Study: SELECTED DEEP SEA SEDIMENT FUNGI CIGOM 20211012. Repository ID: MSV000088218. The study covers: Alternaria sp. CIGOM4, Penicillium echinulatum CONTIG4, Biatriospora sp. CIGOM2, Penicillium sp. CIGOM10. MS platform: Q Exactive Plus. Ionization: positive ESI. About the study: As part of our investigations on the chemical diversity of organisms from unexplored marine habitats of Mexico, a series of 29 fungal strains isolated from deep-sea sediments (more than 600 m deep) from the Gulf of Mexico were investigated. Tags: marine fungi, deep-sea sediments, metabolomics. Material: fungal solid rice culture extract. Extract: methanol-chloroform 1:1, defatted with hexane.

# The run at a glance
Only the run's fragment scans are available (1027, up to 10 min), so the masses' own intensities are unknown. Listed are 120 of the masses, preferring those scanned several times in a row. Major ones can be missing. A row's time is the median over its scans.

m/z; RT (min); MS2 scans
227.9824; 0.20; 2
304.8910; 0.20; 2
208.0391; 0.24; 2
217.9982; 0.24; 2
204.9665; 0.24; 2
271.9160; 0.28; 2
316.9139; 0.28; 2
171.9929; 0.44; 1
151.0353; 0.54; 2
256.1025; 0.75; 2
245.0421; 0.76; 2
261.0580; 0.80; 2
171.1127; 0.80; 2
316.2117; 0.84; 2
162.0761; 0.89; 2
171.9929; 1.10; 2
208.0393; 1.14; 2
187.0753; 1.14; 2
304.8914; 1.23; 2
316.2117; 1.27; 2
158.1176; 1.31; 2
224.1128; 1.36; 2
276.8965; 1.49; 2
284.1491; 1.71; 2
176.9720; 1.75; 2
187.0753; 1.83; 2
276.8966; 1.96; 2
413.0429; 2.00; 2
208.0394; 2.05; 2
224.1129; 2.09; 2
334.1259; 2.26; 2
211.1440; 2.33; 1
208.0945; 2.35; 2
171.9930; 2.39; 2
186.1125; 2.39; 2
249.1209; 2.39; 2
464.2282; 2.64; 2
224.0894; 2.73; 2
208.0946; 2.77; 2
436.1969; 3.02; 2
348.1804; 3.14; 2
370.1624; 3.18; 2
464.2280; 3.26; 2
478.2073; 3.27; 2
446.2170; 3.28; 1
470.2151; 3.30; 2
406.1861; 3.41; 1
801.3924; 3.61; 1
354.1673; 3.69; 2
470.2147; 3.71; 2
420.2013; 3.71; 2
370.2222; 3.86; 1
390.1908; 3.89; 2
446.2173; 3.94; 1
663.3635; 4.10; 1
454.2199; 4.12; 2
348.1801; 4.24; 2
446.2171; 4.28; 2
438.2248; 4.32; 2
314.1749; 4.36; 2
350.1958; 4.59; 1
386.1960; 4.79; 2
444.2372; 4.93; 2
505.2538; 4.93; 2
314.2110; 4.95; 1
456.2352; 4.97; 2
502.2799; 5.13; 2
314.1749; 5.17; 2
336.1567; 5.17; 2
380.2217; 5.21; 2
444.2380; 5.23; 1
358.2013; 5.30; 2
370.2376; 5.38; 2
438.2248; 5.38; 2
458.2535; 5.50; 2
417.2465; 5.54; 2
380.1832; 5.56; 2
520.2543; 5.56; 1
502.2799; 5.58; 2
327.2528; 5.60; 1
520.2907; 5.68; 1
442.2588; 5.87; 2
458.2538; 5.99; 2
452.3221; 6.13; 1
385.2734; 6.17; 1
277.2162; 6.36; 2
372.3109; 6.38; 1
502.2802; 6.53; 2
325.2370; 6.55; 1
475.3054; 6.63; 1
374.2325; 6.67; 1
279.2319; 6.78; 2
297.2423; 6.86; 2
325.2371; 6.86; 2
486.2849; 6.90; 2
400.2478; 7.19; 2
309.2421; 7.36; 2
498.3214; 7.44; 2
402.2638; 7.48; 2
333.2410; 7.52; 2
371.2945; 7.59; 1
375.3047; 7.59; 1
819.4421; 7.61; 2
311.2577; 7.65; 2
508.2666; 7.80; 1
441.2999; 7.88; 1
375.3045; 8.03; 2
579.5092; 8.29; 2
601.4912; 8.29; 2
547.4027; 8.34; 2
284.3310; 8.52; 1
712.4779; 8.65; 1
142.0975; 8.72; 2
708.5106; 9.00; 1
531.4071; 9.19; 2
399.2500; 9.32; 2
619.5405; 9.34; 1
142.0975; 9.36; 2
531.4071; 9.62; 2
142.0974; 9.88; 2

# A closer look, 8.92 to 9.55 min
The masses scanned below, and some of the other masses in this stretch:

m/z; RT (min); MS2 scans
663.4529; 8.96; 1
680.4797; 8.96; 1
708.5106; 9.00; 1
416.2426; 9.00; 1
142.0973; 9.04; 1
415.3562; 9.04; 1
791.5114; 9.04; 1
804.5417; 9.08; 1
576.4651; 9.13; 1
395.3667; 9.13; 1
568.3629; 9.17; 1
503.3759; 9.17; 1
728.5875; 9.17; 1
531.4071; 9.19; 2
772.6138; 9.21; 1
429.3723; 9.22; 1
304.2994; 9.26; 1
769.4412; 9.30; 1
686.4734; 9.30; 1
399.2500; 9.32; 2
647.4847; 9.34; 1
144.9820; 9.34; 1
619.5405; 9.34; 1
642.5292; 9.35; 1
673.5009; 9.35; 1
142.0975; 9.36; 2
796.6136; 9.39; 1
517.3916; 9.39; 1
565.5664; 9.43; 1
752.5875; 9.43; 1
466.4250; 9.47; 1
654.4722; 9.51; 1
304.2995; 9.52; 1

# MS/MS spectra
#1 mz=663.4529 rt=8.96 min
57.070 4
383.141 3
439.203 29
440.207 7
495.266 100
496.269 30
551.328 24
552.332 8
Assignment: Likely Tris(2,4-di-tert-butylphenyl)phosphate, CC(C)(C)c1ccc(OP(=O)(Oc2ccc(C(C)(C)C)cc2C(C)(C)C)Oc2ccc(C(C)(C)C)cc2C(C)(C)C)c(C(C)(C)C)c1 (C42H63O4P, [M+H]+).
Peak formulas, by exact mass: 439.203 = C26H32O4P+; 495.266 = C30H40O4P+; 551.328 = C34H48O4P+
Structure candidates for C42H63O4P [M+H]+, most likely first: Tris(2,4-di-tert-butylphenyl)phosphate, CC(C)(C)c1ccc(OP(=O)(Oc2ccc(C(C)(C)C)cc2C(C)(C)C)Oc2ccc(C(C)(C)C)cc2C(C)(C)C)c(C(C)(C)C)c1: 0.84; something else: 0.16

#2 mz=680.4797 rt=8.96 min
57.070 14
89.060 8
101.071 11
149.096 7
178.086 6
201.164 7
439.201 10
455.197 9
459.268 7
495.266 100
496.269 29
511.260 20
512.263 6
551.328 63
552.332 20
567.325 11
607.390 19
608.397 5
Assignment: Comes out with scan 1, and the two masses fit one molecule, C42H63O4P, as [M+H]+ there and [M+NH4]+ here. Tentatively Tris(2,4-di-tert-butylphenyl)phosphate, CC(C)(C)c1ccc(OP(=O)(Oc2ccc(C(C)(C)C)cc2C(C)(C)C)Oc2ccc(C(C)(C)C)cc2C(C)(C)C)c(C(C)(C)C)c1 or a related isomer (C42H63O4P, [M+NH4]+).
Peak formulas, by exact mass: 57.070 = C4H9+; 149.096 = C10H13O+; 201.164 = C15H21+; 495.266 = C30H40O4P+; 551.328 = C34H48O4P+; 607.390 = C38H56O4P+ (C4H11N lost)
Structure candidates for C42H63O4P [M+NH4]+, most likely first: Tris(2,4-di-tert-butylphenyl)phosphate, CC(C)(C)c1ccc(OP(=O)(Oc2ccc(C(C)(C)C)cc2C(C)(C)C)Oc2ccc(C(C)(C)C)cc2C(C)(C)C)c(C(C)(C)C)c1: 0.13; tris(3,5-ditert-butylphenyl) phosphate, CC(C)(C)c1cc(OP(=O)(Oc2cc(C(C)(C)C)cc(C(C)(C)C)c2)Oc2cc(C(C)(C)C)cc(C(C)(C)C)c2)cc(C(C)(C)C)c1: 0.03; something else: 0.84

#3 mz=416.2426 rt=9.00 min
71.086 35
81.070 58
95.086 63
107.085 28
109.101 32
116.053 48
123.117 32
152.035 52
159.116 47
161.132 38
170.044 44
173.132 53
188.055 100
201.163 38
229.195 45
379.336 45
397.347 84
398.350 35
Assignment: Best ion formula, uncertain: C24H34NO5+.
Peak formulas, by exact mass: 71.086 = C5H11+; 81.070 = C6H9+; 95.086 = C7H11+; 107.085 = C8H11+; 109.101 = C8H13+; 123.117 = C9H15+; 152.035 = C7H6NO3+; 170.044 = C7H8NO4+; 188.055 = C7H10NO5+; 201.163 = C15H21+; 229.195 = C17H25+

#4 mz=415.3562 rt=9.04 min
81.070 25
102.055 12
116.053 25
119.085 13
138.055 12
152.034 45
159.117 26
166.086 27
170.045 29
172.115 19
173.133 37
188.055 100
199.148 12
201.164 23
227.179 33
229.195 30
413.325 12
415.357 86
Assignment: Best ion formula, uncertain: C28H47O2+.

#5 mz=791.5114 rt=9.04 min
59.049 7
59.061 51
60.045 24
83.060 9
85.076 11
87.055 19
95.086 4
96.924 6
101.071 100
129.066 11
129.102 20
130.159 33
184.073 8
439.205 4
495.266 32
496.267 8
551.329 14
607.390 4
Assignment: By mass alone: 130.159 C8H20N+, 129.102 C6H13N2O+, 129.066 C5H9N2O2+, 101.071 C4H9N2O+, 87.055 C3H7N2O+, 85.076 C4H9N2+, 83.060 C4H7N2+, 60.045 C2H6NO+, 59.061 C2H7N2+, 59.049 C3H7O+.

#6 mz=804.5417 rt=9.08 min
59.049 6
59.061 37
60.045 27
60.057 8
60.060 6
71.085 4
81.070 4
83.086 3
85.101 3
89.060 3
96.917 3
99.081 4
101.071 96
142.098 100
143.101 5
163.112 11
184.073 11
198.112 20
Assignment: By mass alone: 163.112 C11H15O+, 142.098 C6H12N3O+, 101.071 C4H9N2O+, 60.045 C2H6NO+, 59.061 C2H7N2+, 59.049 C3H7O+.

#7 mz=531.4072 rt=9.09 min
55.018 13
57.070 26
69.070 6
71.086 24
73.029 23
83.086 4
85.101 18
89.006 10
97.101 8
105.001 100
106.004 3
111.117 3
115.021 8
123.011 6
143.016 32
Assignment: Likely formula C30H58O5S ([M+H]+, ion C30H59O5S+). Class: Carboxylic acids and derivatives.
Peak formulas, by exact mass: 55.018 = C3H3O+; 57.070 = C4H9+; 69.070 = C5H9+; 71.086 = C5H11+; 73.029 = C3H5O2+; 85.101 = C6H13+; 89.006 = C3H5OS+; 97.101 = C7H13+; 105.001 = C3H5O2S+; 115.021 = C5H7OS+; 123.011 = C3H7O3S+; 143.016 = C6H7O2S+

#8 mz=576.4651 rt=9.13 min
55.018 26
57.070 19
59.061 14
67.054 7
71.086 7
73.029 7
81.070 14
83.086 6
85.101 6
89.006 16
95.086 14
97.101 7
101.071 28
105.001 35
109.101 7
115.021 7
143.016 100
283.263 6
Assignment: Candidate ion formulas, none certain: C32H66NO5S+ 0.83. Assuming C32H66NO5S+: assigned ions: 283.263 C18H35O2+, 143.016 C6H7O2S+, 115.021 C5H7OS+, 109.101 C8H13+, 105.001 C3H5O2S+, 97.101 C7H13+, 95.086 C7H11+, 89.006 C3H5OS+, 85.101 C6H13+, 83.086 C6H11+, 81.070 C6H9+, 73.029 C3H5O2+, 71.086 C5H11+, 67.054 C5H7+, 57.070 C4H9+, 55.018 C3H3O+.

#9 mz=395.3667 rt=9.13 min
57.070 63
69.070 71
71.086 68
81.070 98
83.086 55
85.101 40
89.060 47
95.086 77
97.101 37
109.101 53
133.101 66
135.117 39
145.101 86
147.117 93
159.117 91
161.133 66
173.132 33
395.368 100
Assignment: Likely formula C29H50O2 ([M+H-2H2O]+, ion C29H47+).
Peak formulas, by exact mass: 57.070 = C4H9+; 69.070 = C5H9+; 71.086 = C5H11+; 81.070 = C6H9+; 83.086 = C6H11+; 85.101 = C6H13+; 95.086 = C7H11+; 97.101 = C7H13+; 109.101 = C8H13+; 133.101 = C10H13+; 135.117 = C10H15+; 145.101 = C11H13+; 147.117 = C11H15+; 395.368 = C29H47+ (precursor)

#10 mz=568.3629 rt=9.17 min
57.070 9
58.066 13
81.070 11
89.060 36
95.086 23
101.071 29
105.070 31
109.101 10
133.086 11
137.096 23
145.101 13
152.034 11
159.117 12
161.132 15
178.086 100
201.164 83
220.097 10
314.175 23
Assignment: By mass alone: 145.101 C11H13+, 137.096 C9H13O+, 133.086 C6H13O3+, 109.101 C8H13+, 105.070 C8H9+, 101.071 C4H9N2O+, 95.086 C7H11+, 89.060 C4H9O2+, 81.070 C6H9+, 58.066 C3H8N+, 57.070 C4H9+. Often a marker: 89.060 (polyethylene glycol unit); isomers are possible.

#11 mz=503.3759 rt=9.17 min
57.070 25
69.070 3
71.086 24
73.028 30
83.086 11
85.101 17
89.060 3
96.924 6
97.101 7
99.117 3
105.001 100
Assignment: Best ion formula, uncertain: C28H55O5S+.
Peak formulas, by exact mass: 57.070 = C4H9+; 71.086 = C5H11+; 73.028 = C3H5O2+; 83.086 = C6H11+; 85.101 = C6H13+; 97.101 = C7H13+; 105.001 = C3H5O2S+

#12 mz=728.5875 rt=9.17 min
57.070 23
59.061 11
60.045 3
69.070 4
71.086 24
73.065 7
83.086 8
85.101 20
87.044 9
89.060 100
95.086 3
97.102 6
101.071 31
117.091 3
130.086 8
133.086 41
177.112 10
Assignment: Tentatively CCCCCCCCCCCCCCCCCCOCCOCCOCCOCCOCCOCCOCCOCCOCCOCCO or a related isomer (C38H78O11, [M+NH4]+).
Peak formulas, by exact mass: 57.070 = C4H9+; 71.086 = C5H11+; 73.065 = C4H9O+; 83.086 = C6H11+; 85.101 = C6H13+; 87.044 = C4H7O2+; 97.102 = C7H13+

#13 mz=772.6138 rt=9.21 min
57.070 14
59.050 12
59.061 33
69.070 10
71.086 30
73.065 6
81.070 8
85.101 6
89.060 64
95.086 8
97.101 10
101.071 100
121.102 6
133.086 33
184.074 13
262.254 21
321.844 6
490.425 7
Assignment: Best ion formula, uncertain: C40H86NO12+.
Peak formulas, by exact mass: 57.070 = C4H9+; 59.050 = C3H7O+; 69.070 = C5H9+; 71.086 = C5H11+; 73.065 = C4H9O+; 81.070 = C6H9+; 85.101 = C6H13+; 89.060 = C4H9O2+; 95.086 = C7H11+; 97.101 = C7H13+; 121.102 = C9H13+; 133.086 = C6H13O3+; 262.254 = C18H32N+

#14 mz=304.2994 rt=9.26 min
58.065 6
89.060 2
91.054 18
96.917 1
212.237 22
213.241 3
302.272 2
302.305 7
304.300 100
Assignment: Likely Benzododecinium, CCCCCCCCCCCC[N+](C)(C)Cc1ccccc1 or a close isomer (C21H38N, [M]+).
Peak formulas, by exact mass: 58.065 = C3H8N+; 91.054 = C7H7+; 212.237 = C14H30N+ (C7H8 lost); 304.300 = C21H38N+ (precursor)

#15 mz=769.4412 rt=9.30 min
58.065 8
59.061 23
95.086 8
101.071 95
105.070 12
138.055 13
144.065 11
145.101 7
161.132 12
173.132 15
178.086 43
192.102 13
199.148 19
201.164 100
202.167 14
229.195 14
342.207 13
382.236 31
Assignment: By mass alone: 145.101 C11H13+, 144.065 C6H10NO3+, 138.055 C7H8NO2+, 105.070 C8H9+, 101.071 C4H9N2O+, 95.086 C7H11+, 59.061 C2H7N2+, 58.065 C3H8N+.

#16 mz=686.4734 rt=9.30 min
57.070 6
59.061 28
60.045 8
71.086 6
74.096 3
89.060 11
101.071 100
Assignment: By mass alone: 101.071 C4H9N2O+, 89.060 C4H9O2+, 71.086 C5H11+, 60.045 C2H6NO+, 59.061 C2H7N2+, 57.070 C4H9+. Candidate ion formulas, none certain: C39H64N3O7+ 0.23.

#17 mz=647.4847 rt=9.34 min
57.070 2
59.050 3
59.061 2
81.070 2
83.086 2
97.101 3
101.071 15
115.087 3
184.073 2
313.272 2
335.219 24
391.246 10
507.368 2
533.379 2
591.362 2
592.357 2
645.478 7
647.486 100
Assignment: Best ion formula, uncertain: C37H68NaO7+.
Peak formulas, by exact mass: 57.070 = C4H9+; 59.050 = C3H7O+; 81.070 = C6H9+; 83.086 = C6H11+; 97.101 = C7H13+; 335.219 = C18H32NaO4+; 391.246 = C21H36NaO5+; 507.368 = C30H51O6+; 647.486 = C37H68NaO7+ (precursor)

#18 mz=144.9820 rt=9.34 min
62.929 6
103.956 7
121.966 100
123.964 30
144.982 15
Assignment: Likely inorganic or metal-containing ion.

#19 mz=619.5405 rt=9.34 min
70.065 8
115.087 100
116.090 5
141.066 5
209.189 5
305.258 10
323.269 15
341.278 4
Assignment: Best ion formula, uncertain: C38H71N2O4+.
Peak formulas, by exact mass: 70.065 = C4H8N+; 115.087 = C5H11N2O+; 141.066 = C6H9N2O2+; 209.189 = C14H25O+; 305.258 = C19H33N2O+; 323.269 = C19H35N2O2+
Structure candidates for C38H72N2O5 [M+H-H2O]+, most likely first: CCCCCCCCCC=CCCCCCCCC(=O)OC(CCCCCC)CCCCCCC(=O)NC(CCCN)C(=O)O: 0.13; CCCCCCCCCCCC(CC(=O)NC(CCCN)C(=O)O)OC(=O)CCCCCCCCCC1CC1CCCCCC (in silico): 0.03; something else: 0.84

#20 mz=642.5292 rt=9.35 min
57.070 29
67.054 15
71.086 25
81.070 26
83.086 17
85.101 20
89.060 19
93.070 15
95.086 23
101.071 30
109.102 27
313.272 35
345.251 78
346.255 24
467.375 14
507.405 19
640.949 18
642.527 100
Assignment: Best ion formula, uncertain: C37H72NO7+.
Peak formulas, by exact mass: 57.070 = C4H9+; 67.054 = C5H7+; 71.086 = C5H11+; 81.070 = C6H9+; 83.086 = C6H11+; 85.101 = C6H13+; 93.070 = C7H9+; 95.086 = C7H11+; 109.102 = C8H13+; 467.375 = C28H51O5+; 642.527 = C37H72NO7+ (precursor)

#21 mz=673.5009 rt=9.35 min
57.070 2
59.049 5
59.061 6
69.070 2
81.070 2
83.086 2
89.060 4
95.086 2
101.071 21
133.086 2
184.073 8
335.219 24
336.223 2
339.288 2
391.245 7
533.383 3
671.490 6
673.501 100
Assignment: By mass alone: 133.086 C6H13O3+, 101.071 C4H9N2O+, 95.086 C7H11+, 89.060 C4H9O2+, 83.086 C6H11+, 81.070 C6H9+, 69.070 C5H9+, 59.061 C2H7N2+, 59.049 C3H7O+, 57.070 C4H9+. Often a marker: 89.060 (polyethylene glycol unit); isomers are possible.

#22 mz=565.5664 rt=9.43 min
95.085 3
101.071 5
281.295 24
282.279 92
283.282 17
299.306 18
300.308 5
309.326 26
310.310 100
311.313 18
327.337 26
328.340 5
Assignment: Likely N-[2-(hexadecanoylamino)ethyl]octadecanamide, CCCCCCCCCCCCCCCCCC(=O)NCCNC(=O)CCCCCCCCCCCCCCC or a close isomer (C36H72N2O2, [M+H]+). Class: Fatty Acyls.
Peak formulas, by exact mass: 101.071 = C4H9N2O+; 281.295 = C18H37N2+; 282.279 = C18H36NO+; 299.306 = C18H39N2O+; 309.326 = C20H41N2+; 310.310 = C20H40NO+; 327.337 = C20H43N2O+

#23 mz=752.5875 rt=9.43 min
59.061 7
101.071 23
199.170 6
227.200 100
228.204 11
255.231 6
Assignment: Tentatively CCCCCCCCCCCC(=O)OCCOCCOCCOCCOCCOCCOCCOCCOC(=O)CCCCCCCCCCC or a related isomer (C40H78O11, [M+NH4]+).
Peak formulas, by exact mass: 199.170 = C12H23O2+; 227.200 = C14H27O2+; 255.231 = C16H31O2+

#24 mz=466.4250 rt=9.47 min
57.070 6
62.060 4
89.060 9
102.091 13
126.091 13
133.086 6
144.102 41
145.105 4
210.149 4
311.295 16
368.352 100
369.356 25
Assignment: Best ion formula, uncertain: C29H56NO3+.
Peak formulas, by exact mass: 57.070 = C4H9+; 62.060 = C2H8NO+; 102.091 = C5H12NO+; 126.091 = C7H12NO+; 144.102 = C7H14NO2+; 210.149 = C12H20NO2+; 311.295 = C20H39O2+; 368.352 = C23H46NO2+ (C6H10O lost)
Structure candidates for C29H55NO3 [M+H]+, most likely first: CCCCCCCCCCCCCCCCCC(=O)OCCN1C(C)(C)CC(=O)CC1(C)C (in silico): 0.14; something else: 0.86

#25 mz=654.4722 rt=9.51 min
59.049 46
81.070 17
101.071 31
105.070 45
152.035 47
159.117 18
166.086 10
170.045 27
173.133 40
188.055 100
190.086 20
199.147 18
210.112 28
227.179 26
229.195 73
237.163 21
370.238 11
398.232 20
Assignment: Best ion formula, uncertain: C40H64NO6+.
Peak formulas, by exact mass: 59.049 = C3H7O+; 81.070 = C6H9+; 105.070 = C8H9+; 152.035 = C7H6NO3+; 166.086 = C9H12NO2+; 170.045 = C7H8NO4+; 188.055 = C7H10NO5+; 190.086 = C11H12NO2+; 199.147 = C15H19+; 210.112 = C11H16NO3+; 227.179 = C17H23+; 229.195 = C17H25+; 237.163 = C18H21+; 370.238 = C23H32NO3+; 398.232 = C24H32NO4+

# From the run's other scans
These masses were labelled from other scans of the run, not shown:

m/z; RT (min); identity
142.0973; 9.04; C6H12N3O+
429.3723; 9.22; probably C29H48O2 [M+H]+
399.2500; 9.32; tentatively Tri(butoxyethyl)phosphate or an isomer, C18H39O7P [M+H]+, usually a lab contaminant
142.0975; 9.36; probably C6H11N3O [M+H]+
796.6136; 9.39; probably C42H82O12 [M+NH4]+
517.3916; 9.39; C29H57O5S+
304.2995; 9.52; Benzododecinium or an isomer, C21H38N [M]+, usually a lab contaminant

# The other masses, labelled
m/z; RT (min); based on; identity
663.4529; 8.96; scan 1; likely Tris(2,4-di-tert-butylphenyl)phosphate, C42H63O4P [M+H]+, usually a lab contaminant
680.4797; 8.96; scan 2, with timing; probably [M+NH4]+ of the molecule that gives 663.4529 (likely Tris(2,4-di-tert-butylphenyl)phosphate), usually a lab contaminant
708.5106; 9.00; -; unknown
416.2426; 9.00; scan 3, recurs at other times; tentatively C24H34NO5+ (perhaps background, or a peak's tail)
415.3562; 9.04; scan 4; tentatively C28H47O2+
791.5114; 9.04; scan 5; unknown
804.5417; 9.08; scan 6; unknown
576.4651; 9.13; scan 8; unknown
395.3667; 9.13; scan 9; probably C29H50O2 [M+H-2H2O]+
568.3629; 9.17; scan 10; unknown
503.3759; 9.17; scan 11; tentatively C28H55O5S+
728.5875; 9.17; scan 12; tentatively CCCCCCCCCCCCCCCCCCOCCOCCOCCOCCOCCOCCOCCOCCOCCOCCO or an isomer, C38H78O11 [M+NH4]+, usually a lab contaminant
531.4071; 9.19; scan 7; probably C30H58O5S [M+H]+
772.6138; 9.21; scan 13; tentatively C40H86NO12+
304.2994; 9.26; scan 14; likely Benzododecinium or an isomer, C21H38N [M]+, usually a lab contaminant
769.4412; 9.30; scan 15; unknown
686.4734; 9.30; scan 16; unknown
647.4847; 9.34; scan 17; tentatively C37H68NaO7+
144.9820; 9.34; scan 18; probably an inorganic or metal-containing ion
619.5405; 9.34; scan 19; tentatively C38H71N2O4+
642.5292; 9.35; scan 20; tentatively C37H72NO7+
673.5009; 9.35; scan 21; unknown
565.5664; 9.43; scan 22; likely N-[2-(hexadecanoylamino)ethyl]octadecanamide or an isomer, C36H72N2O2 [M+H]+, usually a lab contaminant
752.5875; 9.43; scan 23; tentatively CCCCCCCCCCCC(=O)OCCOCCOCCOCCOCCOCCOCCOCCOC(=O)CCCCCCCCCCC or an isomer, C40H78O11 [M+NH4]+, usually a lab contaminant
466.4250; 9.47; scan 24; tentatively C29H56NO3+
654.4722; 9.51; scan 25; tentatively C40H64NO6+

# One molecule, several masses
- At 8.96 min, 2 masses probably come from one molecule, likely Tris(2,4-di-tert-butylphenyl)phosphate (C42H63O4P), usually a lab contaminant: 663.4529 [M+H]+ and 680.4797 [M+NH4]+.